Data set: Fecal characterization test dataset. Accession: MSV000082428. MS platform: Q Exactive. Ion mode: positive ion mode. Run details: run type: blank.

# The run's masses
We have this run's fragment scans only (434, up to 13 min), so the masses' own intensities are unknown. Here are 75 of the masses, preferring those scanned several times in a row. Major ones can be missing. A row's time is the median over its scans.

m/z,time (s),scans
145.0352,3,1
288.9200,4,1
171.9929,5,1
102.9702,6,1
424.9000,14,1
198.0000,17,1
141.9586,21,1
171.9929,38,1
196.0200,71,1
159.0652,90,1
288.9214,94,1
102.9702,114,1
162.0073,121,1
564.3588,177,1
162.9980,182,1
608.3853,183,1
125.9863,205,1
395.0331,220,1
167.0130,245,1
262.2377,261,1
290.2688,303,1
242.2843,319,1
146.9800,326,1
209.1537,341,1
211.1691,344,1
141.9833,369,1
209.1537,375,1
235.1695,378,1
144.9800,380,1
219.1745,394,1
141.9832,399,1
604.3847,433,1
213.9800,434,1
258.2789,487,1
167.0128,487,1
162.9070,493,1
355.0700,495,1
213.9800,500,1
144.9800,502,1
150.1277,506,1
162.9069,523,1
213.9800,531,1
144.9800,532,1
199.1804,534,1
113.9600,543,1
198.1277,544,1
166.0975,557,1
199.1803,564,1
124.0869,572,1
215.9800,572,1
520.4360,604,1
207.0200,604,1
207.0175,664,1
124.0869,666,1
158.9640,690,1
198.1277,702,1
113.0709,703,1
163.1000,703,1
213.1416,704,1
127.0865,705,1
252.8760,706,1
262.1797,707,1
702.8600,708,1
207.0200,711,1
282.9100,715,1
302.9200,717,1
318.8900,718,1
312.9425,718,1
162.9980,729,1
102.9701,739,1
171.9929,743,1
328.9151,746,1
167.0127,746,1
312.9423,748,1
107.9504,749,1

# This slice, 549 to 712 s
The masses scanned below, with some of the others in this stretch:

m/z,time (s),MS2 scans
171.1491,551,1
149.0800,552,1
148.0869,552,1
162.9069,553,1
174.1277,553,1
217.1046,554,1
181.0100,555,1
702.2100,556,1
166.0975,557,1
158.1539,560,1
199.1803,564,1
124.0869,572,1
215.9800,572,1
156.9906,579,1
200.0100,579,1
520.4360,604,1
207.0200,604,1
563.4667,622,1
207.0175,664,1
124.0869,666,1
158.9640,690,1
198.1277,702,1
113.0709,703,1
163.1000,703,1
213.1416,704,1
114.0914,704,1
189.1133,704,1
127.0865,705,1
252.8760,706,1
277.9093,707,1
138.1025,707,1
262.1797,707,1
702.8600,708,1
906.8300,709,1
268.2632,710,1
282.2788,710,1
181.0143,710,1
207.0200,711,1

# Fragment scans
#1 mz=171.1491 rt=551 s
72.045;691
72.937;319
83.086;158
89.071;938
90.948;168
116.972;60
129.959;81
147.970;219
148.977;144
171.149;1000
Tentatively 3-Cyclohexyl-1,1-dimethylurea, CN(C)C(=O)NC1CCCCC1 (C9H18N2O, [M+H]+). Estimated probability 0.59.
Candidates for C9H18N2O [M+H]+, with the chance of each:
  3-Cyclohexyl-1,1-dimethylurea, CN(C)C(=O)NC1CCCCC1, p=59%
  not listed, p=41%

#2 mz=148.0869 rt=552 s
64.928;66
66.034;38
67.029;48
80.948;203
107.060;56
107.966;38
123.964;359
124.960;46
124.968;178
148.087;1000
Assigned ions: 107.060 C6H7N2+, 67.029 C3H3N2+, 66.034 C4H4N+. Best ion formula, uncertain: C8H10N3+.

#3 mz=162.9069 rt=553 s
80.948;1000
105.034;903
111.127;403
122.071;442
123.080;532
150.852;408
Likely inorganic or metal-containing ion. This scan alone may not settle the call. Estimated probability 0.76.

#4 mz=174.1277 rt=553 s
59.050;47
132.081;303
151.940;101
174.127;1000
C12H16N+; most likely C12H15N as [M+H]+. No structure assigned. Estimated probability 0.91.

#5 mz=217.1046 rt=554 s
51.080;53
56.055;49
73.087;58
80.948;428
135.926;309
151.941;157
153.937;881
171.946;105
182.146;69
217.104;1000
Likely inorganic or metal-containing ion. Estimated probability 0.80.

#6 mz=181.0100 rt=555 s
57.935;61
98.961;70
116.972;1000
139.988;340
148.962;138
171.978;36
Likely inorganic or metal-containing ion. Estimated probability 0.80.

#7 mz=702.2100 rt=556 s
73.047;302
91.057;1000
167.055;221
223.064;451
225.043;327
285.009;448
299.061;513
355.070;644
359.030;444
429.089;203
Likely siloxane background ion. Estimated probability 0.95.

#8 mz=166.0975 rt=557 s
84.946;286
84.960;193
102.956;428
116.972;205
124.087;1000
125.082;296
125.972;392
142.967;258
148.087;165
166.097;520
C8H12N3O+; most likely C8H11N3O as [M+H]+. No structure assigned.

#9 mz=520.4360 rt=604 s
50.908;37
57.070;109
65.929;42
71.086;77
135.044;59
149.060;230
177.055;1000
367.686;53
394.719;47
Assigned ions: 177.055 C10H9O3+, 149.060 C9H9O2+, 135.044 C8H7O2+, 71.086 C5H11+, 57.070 C4H9+. C32H58NO4+; most likely C32H54O4 as [M+NH4]+. No structure assigned. Estimated probability 0.98.

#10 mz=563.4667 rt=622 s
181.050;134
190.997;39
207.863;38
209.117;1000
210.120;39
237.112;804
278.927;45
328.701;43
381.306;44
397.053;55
C35H63O5+; most likely C35H62O5 as [M+H]+. No structure assigned. Estimated probability 0.94.

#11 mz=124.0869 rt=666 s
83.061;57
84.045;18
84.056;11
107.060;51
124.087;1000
Fragments: 107.060 C6H7N2+, 84.056 C3H6N3+, 83.061 C4H7N2+. Composition C6H10N3+; not identified further. Estimated probability 1.00. Likely class: Diazines.

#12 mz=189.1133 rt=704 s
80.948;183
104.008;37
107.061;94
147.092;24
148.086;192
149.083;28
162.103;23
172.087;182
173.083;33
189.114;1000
Assigned ions: 173.083 C9H9N4+, 172.087 C10H10N3+, 149.083 C7H9N4+, 148.086 C8H10N3+, 147.092 C9H11N2+, 107.061 C6H7N2+. Composition C10H13N4+; not identified further. Estimated probability 1.00.

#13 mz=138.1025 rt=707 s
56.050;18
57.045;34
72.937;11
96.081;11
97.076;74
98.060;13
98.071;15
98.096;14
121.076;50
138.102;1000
Peaks explained: 121.076 C7H9N2+, 97.076 C5H9N2+, 57.045 C2H5N2+. Composition C7H12N3+; not identified further. Estimated probability 1.00.

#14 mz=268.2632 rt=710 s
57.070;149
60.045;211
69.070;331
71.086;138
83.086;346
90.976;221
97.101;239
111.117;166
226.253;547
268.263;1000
Fragments: 226.253 C15H32N+, 83.086 C6H11+, 69.070 C5H9+. Best ion formula, uncertain: C17H34NO+. Estimated probability 0.88.

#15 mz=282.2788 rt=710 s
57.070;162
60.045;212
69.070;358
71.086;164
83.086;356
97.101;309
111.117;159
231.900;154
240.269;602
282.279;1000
Peaks explained: 240.269 C16H34N+, 97.101 C7H13+, 83.086 C6H11+, 69.070 C5H9+. Composition C18H36NO+; not identified further. Estimated probability 1.00.
Candidates, with the chance of each:
  CCCCCCC=CCCCCCCCCNC(C)=O as [M+H]+ (in silico), p=9%
  N-[(2S,3R)-3-hydroxyhexadecan-2-yl]acetamide, CCCCCCCCCCCCCC(O)C(C)NC(C)=O as [M+H-H2O]+, p=3%
  not listed, p=88%

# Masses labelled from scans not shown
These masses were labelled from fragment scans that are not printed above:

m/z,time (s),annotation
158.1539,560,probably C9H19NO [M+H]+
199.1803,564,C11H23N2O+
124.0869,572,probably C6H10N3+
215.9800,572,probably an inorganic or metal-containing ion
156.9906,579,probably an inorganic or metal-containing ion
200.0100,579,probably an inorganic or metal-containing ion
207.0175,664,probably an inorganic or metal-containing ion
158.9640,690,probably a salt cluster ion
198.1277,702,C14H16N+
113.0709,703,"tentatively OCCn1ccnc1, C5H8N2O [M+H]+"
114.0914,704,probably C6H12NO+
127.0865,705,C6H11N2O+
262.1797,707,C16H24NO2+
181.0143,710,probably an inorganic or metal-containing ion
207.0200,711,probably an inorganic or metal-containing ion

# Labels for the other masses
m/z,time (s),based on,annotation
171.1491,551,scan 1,"tentatively 3-Cyclohexyl-1,1-dimethylurea, C9H18N2O [M+H]+"
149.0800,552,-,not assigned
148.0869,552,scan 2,tentatively C8H10N3+
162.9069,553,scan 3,probably an inorganic or metal-containing ion
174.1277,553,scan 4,probably C12H15N [M+H]+
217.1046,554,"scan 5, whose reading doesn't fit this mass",not assigned
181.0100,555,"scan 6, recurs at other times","probably an inorganic or metal-containing ion (perhaps background, or a peak's tail)"
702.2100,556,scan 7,probably a siloxane background ion
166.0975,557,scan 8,probably C8H11N3O [M+H]+
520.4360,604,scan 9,probably C32H54O4 [M+NH4]+
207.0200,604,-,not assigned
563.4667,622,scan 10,probably C35H62O5 [M+H]+
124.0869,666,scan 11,C6H10N3+
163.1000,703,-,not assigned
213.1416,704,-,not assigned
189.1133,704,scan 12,C10H13N4+
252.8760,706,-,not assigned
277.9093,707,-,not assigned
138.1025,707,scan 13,C7H12N3+
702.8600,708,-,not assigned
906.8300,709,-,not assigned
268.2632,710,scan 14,tentatively C17H34NO+
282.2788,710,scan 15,C18H36NO+